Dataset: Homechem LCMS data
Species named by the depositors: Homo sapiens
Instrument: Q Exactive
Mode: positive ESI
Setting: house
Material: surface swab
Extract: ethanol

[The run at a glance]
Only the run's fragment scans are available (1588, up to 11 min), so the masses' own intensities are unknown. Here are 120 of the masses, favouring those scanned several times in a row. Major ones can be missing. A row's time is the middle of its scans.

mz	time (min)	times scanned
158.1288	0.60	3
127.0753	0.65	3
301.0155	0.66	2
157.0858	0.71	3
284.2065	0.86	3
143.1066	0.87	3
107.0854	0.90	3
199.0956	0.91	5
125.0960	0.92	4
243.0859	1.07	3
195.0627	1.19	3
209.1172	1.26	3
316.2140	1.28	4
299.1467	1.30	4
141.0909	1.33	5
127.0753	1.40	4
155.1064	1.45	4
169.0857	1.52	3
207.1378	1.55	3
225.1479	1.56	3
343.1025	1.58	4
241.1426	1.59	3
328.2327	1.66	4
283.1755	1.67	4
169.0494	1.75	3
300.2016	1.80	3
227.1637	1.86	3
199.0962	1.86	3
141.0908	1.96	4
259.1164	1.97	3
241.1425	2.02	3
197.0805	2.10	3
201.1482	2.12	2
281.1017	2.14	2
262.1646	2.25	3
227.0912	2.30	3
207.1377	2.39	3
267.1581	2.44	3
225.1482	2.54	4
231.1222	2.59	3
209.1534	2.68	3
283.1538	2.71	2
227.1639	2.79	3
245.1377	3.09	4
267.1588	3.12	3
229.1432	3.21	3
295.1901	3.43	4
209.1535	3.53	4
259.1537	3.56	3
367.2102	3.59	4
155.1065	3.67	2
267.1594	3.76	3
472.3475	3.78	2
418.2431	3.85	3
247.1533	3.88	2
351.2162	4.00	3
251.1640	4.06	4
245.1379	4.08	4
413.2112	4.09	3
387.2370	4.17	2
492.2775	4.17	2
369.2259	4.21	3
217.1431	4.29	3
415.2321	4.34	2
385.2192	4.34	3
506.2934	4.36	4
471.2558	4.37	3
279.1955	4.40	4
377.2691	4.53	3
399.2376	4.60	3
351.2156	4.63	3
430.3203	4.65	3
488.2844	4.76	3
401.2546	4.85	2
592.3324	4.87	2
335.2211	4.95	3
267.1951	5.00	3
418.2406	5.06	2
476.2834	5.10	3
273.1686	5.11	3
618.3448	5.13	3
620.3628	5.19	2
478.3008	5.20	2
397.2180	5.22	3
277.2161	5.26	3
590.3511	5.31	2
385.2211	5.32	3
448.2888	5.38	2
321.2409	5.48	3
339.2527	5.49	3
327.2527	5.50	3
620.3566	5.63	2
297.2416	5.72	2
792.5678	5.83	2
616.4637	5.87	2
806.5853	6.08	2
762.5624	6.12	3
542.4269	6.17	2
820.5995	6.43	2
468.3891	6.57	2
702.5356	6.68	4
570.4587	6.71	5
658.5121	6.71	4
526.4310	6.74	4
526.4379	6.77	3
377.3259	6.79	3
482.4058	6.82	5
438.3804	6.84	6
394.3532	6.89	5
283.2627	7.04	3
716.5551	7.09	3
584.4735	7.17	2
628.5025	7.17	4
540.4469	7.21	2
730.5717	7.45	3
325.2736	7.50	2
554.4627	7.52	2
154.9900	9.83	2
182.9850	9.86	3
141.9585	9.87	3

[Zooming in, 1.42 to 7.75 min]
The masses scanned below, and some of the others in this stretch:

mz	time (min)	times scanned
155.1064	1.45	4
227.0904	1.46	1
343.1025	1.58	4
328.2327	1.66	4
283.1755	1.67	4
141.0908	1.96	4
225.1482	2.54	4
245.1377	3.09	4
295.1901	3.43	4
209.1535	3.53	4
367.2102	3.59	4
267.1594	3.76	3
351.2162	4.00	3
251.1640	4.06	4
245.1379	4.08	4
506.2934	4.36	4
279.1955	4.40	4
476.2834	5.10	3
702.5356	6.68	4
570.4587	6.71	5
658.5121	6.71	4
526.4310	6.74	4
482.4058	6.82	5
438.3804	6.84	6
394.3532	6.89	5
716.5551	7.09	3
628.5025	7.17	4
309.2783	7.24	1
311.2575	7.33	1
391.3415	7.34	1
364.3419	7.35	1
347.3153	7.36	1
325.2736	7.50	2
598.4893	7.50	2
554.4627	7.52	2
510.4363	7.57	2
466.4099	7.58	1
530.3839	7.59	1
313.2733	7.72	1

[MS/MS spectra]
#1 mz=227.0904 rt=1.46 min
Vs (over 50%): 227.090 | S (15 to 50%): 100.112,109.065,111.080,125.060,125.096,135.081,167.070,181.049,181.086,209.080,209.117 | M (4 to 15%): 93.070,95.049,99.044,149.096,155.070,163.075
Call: Ion formula probably C11H15O5+. This scan alone may not settle the call. Confidence 0.82.
Assigned peaks:
  m/z 93.070 C7H9+ (C4H6O5 lost)
  m/z 95.049 C6H7O+ (C5H8O4 lost)
  m/z 99.044 C5H7O2+ (C6H8O3 lost)
  m/z 109.065 C7H9O+ (C4H6O4 lost)
  m/z 111.080 C7H11O+ (C4H4O4 lost)
  m/z 125.060 C7H9O2+ (C4H6O3 lost)
  m/z 149.096 C10H13O+ (CH2O4 lost)
  m/z 155.070 C8H11O3+ (C3H4O2 lost)
  m/z 163.075 C10H11O2+ (CH2O2 + H2O lost)
  m/z 167.070 C9H11O3+ (C2H4O2 lost)
  m/z 181.049 C9H9O4+ (C2H6O lost)
  m/z 181.086 C10H13O3+ (CH2O2 lost)
  m/z 209.080 C11H13O4+ (H2O lost)
  m/z 227.090 C11H15O5+ precursor

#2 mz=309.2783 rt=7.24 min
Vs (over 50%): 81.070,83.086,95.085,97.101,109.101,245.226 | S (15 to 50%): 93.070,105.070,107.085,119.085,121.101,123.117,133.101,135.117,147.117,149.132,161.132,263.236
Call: Composition C20H37O2+; not identified further. Confidence 1.00. Likely class: Fatty Acyls.
Assigned peaks:
  m/z 81.070 C6H9+
  m/z 83.086 C6H11+
  m/z 93.070 C7H9+
  m/z 95.085 C7H11+
  m/z 97.101 C7H13+
  m/z 105.070 C8H9+
  m/z 107.085 C8H11+
  m/z 109.101 C8H13+
  m/z 119.085 C9H11+
  m/z 121.101 C9H13+ (C11H24O2 lost)
  m/z 123.117 C9H15+ (C11H22O2 lost)
  m/z 133.101 C10H13+
  m/z 135.117 C10H15+ (C10H22O2 lost)
  m/z 147.117 C11H15+
  m/z 149.132 C11H17+ (C9H20O2 lost)
  m/z 161.132 C12H17+
  m/z 245.226 C18H29+
  m/z 263.236 C18H31O+ (C2H6O lost)

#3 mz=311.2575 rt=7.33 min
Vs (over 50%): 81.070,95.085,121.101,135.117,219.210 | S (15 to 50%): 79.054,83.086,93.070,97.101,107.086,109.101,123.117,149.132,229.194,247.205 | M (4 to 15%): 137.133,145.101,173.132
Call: Composition C19H35O3+; not identified further. Confidence 1.00.
Assigned peaks:
  m/z 79.054 C6H7+
  m/z 81.070 C6H9+
  m/z 83.086 C6H11+
  m/z 93.070 C7H9+
  m/z 95.085 C7H11+
  m/z 97.101 C7H13+
  m/z 107.086 C8H11+
  m/z 109.101 C8H13+
  m/z 121.101 C9H13+ (C10H22O3 lost)
  m/z 123.117 C9H15+ (C10H20O3 lost)
  m/z 135.117 C10H15+ (C9H20O3 lost)
  m/z 137.133 C10H17+ (C9H18O3 lost)
  m/z 145.101 C11H13+
  m/z 149.132 C11H17+ (C8H18O3 lost)
  m/z 219.210 C16H27+ (C3H8O3 lost)
  m/z 229.194 C17H25+
  m/z 247.205 C17H27O+

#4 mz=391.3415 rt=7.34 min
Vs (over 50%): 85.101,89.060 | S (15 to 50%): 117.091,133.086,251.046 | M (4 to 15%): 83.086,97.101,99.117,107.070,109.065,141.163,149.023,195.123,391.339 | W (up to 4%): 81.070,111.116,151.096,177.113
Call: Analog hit: 3,6,9,12-Tetraoxatetracosan-1-ol | CCCCCCCCCCCCOCCOCCOCCOCCO | [M+H]+ | delta +28.0313 | +C2H4. 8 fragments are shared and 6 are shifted. Likely C22H46O5, observed as [M+H]+. The scaffold is a hypothesis.
Assigned peaks:
  m/z 83.086 C6H11+
  m/z 85.101 C6H13+
  m/z 97.101 C7H13+
  m/z 99.117 C7H15+
  m/z 107.070 C4H11O3+
  m/z 111.116 C8H15+
  m/z 117.091 C6H13O2+
  m/z 141.163 C10H21+
  m/z 151.096 C6H15O4+
  m/z 195.123 C8H19O5+ (C14H28 lost)
  m/z 391.339 C22H47O5+ precursor

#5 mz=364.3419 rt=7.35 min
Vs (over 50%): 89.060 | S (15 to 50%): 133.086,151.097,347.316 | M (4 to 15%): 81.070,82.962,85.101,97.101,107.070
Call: Tentatively 2-[2-(2-tetradecoxyethoxy)ethoxy]ethanol, CCCCCCCCCCCCCCOCCOCCOCCO or a related isomer (C20H42O4, [M+NH4]+). Confidence 0.61. Likely class: Organooxygen compounds.
Assigned peaks:
  m/z 81.070 C6H9+
  m/z 85.101 C6H13+
  m/z 97.101 C7H13+
  m/z 107.070 C4H11O3+
  m/z 151.097 C6H15O4+
  m/z 347.316 C20H43O4+ (NH3 lost)

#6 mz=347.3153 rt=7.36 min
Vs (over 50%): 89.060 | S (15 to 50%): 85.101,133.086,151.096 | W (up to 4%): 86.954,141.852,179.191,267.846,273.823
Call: Comes out with scan 5, and the two masses fit one molecule, C20H42O4, as [M+NH4]+ there and [M+H]+ here. The ion is then C20H43O4+.
Assigned peaks:
  m/z 85.101 C6H13+
  m/z 151.096 C6H15O4+ (C14H28 lost)
Structure candidates for C20H42O4 [M+H]+, most likely first:
  2-[2-(2-tetradecoxyethoxy)ethoxy]ethanol, CCCCCCCCCCCCCCOCCOCCOCCO 0.58
  other 0.42

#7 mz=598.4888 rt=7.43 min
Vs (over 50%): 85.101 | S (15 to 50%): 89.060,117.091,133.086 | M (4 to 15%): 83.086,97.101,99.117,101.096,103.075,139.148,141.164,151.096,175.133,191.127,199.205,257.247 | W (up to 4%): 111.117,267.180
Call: Likely formula C31H64O9 ([M+NH4]+, ion C31H68NO9+). Confidence 0.91.
Assigned peaks:
  m/z 83.086 C6H11+
  m/z 85.101 C6H13+
  m/z 97.101 C7H13+
  m/z 99.117 C7H15+
  m/z 101.096 C6H13O+
  m/z 103.075 C5H11O2+
  m/z 117.091 C6H13O2+
  m/z 139.148 C10H19+
  m/z 141.164 C10H21+
  m/z 151.096 C6H15O4+
  m/z 175.133 C9H19O3+
  m/z 191.127 C9H19O4+
  m/z 199.205 C13H27O+
  m/z 257.247 C16H33O2+
Structure candidates for C31H64O9 [M+NH4]+, most likely first:
  CCCCCCCCCCOCC(C)OCC(C)OCC(C)OCC(C)OCC(C)OCCOCCOCCO (in silico) 0.22
  other 0.78

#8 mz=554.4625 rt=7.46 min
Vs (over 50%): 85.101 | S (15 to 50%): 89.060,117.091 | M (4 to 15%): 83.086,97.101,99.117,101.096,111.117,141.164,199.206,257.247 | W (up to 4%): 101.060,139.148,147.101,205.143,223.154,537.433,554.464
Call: Likely formula C29H60O8 ([M+NH4]+, ion C29H64NO8+). Confidence 0.94. Likely class: Organooxygen compounds.
Assigned peaks:
  m/z 83.086 C6H11+
  m/z 85.101 C6H13+
  m/z 97.101 C7H13+
  m/z 99.117 C7H15+
  m/z 101.096 C6H13O+
  m/z 111.117 C8H15+
  m/z 117.091 C6H13O2+
  m/z 141.164 C10H21+
  m/z 199.206 C13H27O+
  m/z 257.247 C16H33O2+
  m/z 554.464 C29H64NO8+ precursor
Structure candidates for C29H60O8 [M+NH4]+, most likely first:
  CCCCCCCCCCOCC(C)OCC(C)OCC(C)OCC(C)OCC(C)OCCOCCO (in silico) 0.22
  other 0.78

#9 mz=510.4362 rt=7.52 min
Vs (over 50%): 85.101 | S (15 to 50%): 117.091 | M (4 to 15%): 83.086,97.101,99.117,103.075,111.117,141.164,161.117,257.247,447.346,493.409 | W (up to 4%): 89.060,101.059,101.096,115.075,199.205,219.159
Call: Likely formula C27H56O7 ([M+NH4]+, ion C27H60NO7+). Confidence 0.98. Likely class: Organooxygen compounds.
Assigned peaks:
  m/z 83.086 C6H11+
  m/z 85.101 C6H13+
  m/z 97.101 C7H13+
  m/z 99.117 C7H15+
  m/z 103.075 C5H11O2+
  m/z 111.117 C8H15+
  m/z 117.091 C6H13O2+
  m/z 141.164 C10H21+
  m/z 161.117 C8H17O3+
  m/z 257.247 C16H33O2+
  m/z 493.409 C27H57O7+ (NH3 lost)
Structure candidates for C27H56O7 [M+NH4]+, most likely first:
  CCCCCCCCCCOCC(C)OCC(C)OCC(C)OCC(C)OCC(C)OCCO (in silico) 0.16
  CCCCCCCCCCOCC(C)OCC(C)OCC(C)OCC(C)OCCOCCOC (in silico) 0.03
  other 0.81

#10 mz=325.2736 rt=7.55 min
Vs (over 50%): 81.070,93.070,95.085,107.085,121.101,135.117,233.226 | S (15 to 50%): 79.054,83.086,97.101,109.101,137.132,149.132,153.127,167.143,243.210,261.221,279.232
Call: Composition C20H37O3+; not identified further. Confidence 1.00. Likely class: Fatty Acyls.
Assigned peaks:
  m/z 79.054 C6H7+
  m/z 81.070 C6H9+
  m/z 83.086 C6H11+
  m/z 93.070 C7H9+
  m/z 95.085 C7H11+
  m/z 97.101 C7H13+
  m/z 107.085 C8H11+
  m/z 109.101 C8H13+
  m/z 121.101 C9H13+
  m/z 135.117 C10H15+ (C10H22O3 lost)
  m/z 137.132 C10H17+ (C10H20O3 lost)
  m/z 149.132 C11H17+ (C9H20O3 lost)
  m/z 153.127 C10H17O+ (C10H20O2 lost)
  m/z 167.143 C11H19O+ (C9H18O2 lost)
  m/z 233.226 C17H29+ (C3H8O3 lost)
  m/z 243.210 C18H27+
  m/z 261.221 C18H29O+
  m/z 279.232 C18H31O2+ (C2H6O lost)

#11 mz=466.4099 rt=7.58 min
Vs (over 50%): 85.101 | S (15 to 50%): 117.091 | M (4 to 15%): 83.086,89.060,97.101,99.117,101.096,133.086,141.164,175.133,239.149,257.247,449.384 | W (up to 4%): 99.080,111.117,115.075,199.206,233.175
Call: Likely formula C25H52O6 ([M+NH4]+, ion C25H56NO6+). Confidence 0.98. Likely class: Organooxygen compounds.
Assigned peaks:
  m/z 83.086 C6H11+
  m/z 85.101 C6H13+
  m/z 97.101 C7H13+
  m/z 99.117 C7H15+
  m/z 101.096 C6H13O+
  m/z 117.091 C6H13O2+
  m/z 141.164 C10H21+
  m/z 175.133 C9H19O3+
  m/z 239.149 C10H23O6+
  m/z 449.384 C25H53O6+ (NH3 lost)
Structure candidates for C25H52O6 [M+NH4]+, most likely first:
  CCCCCCCCCCOCC(C)OCC(C)OCC(C)OCC(C)OCC(C)O (in silico) 0.19
  CCCCCCCCCCOC(C)COC(C)COC(C)COC(C)COC(C)CO 0.04
  other 0.77

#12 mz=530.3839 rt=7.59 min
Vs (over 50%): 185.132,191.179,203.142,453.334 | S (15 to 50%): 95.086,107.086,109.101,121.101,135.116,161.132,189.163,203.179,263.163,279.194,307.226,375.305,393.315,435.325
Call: Likely formula C32H48O5 ([M+NH4]+, ion C32H52NO5+). Confidence 0.98.
Assigned peaks:
  m/z 95.086 C7H11+
  m/z 107.086 C8H11+
  m/z 109.101 C8H13+
  m/z 121.101 C9H13+
  m/z 135.116 C10H15+
  m/z 161.132 C12H17+
  m/z 185.132 C14H17+
  m/z 189.163 C14H21+
  m/z 191.179 C14H23+
  m/z 203.142 C14H19O+
  m/z 203.179 C15H23+
  m/z 263.163 C16H23O3+
  m/z 279.194 C17H27O3+
  m/z 307.226 C19H31O3+
  m/z 393.315 C28H41O+ (C4H11NO4 lost)
  m/z 435.325 C30H43O2+

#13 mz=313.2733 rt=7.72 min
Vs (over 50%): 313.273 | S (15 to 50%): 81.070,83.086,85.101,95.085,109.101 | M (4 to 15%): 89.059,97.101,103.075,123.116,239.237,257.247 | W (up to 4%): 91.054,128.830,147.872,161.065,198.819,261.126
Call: Composition C19H37O3+; not identified further. Confidence 1.00.
Assigned peaks:
  m/z 81.070 C6H9+
  m/z 83.086 C6H11+
  m/z 85.101 C6H13+
  m/z 91.054 C7H7+
  m/z 95.085 C7H11+
  m/z 97.101 C7H13+
  m/z 103.075 C5H11O2+
  m/z 109.101 C8H13+
  m/z 123.116 C9H15+ (C10H22O3 lost)
  m/z 239.237 C16H31O+ (C3H6O2 lost)
  m/z 257.247 C16H33O2+ (C3H4O lost)
  m/z 313.273 C19H37O3+ precursor

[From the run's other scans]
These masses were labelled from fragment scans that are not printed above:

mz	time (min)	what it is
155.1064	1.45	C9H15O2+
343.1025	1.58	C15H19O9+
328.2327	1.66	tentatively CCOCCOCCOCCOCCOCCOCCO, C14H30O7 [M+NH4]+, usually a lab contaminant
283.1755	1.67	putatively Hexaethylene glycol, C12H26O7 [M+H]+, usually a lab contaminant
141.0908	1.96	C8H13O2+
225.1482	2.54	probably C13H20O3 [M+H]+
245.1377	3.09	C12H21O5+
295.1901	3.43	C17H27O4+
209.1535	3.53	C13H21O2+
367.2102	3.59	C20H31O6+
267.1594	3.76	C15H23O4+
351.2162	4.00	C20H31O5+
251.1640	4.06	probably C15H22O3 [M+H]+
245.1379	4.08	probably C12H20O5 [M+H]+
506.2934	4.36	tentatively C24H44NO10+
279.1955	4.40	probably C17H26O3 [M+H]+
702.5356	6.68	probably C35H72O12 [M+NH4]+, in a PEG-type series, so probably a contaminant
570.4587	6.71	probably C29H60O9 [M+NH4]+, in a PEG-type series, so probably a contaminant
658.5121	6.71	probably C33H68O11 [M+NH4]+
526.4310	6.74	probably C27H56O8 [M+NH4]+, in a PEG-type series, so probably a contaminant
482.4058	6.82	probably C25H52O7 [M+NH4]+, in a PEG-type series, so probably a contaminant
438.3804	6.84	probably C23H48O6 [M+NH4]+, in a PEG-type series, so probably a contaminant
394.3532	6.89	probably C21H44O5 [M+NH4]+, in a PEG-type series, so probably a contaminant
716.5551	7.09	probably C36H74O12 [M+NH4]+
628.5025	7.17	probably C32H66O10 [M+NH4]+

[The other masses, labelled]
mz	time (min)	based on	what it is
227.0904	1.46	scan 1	tentatively C11H15O5+
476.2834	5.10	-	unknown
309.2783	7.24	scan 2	C20H37O2+
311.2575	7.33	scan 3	C19H35O3+
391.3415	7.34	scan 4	probably C22H46O5 [M+H]+
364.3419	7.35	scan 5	tentatively 2-[2-(2-tetradecoxyethoxy)ethoxy]ethanol or an isomer, C20H42O4 [M+NH4]+, usually a lab contaminant
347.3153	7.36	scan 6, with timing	probably [M+H]+ of the molecule that gives 364.3419 (tentatively 2-[2-(2-tetradecoxyethoxy)ethoxy]ethanol or an isomer), usually a lab contaminant
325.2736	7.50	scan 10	C20H37O3+
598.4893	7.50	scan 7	probably C31H64O9 [M+NH4]+, in a PEG-type series, so probably a contaminant
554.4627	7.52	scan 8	probably C29H60O8 [M+NH4]+, in a PEG-type series, so probably a contaminant
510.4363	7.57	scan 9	probably C27H56O7 [M+NH4]+, in a PEG-type series, so probably a contaminant
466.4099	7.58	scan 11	probably C25H52O6 [M+NH4]+, in a PEG-type series, so probably a contaminant
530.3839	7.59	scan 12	probably C32H48O5 [M+NH4]+
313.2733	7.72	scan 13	C19H37O3+

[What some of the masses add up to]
- At 7.35 min, 2 masses probably come from one molecule, tentatively 2-[2-(2-tetradecoxyethoxy)ethoxy]ethanol or an isomer (C20H42O4), usually a lab contaminant: 364.3419 [M+NH4]+ and 347.3153 [M+H]+.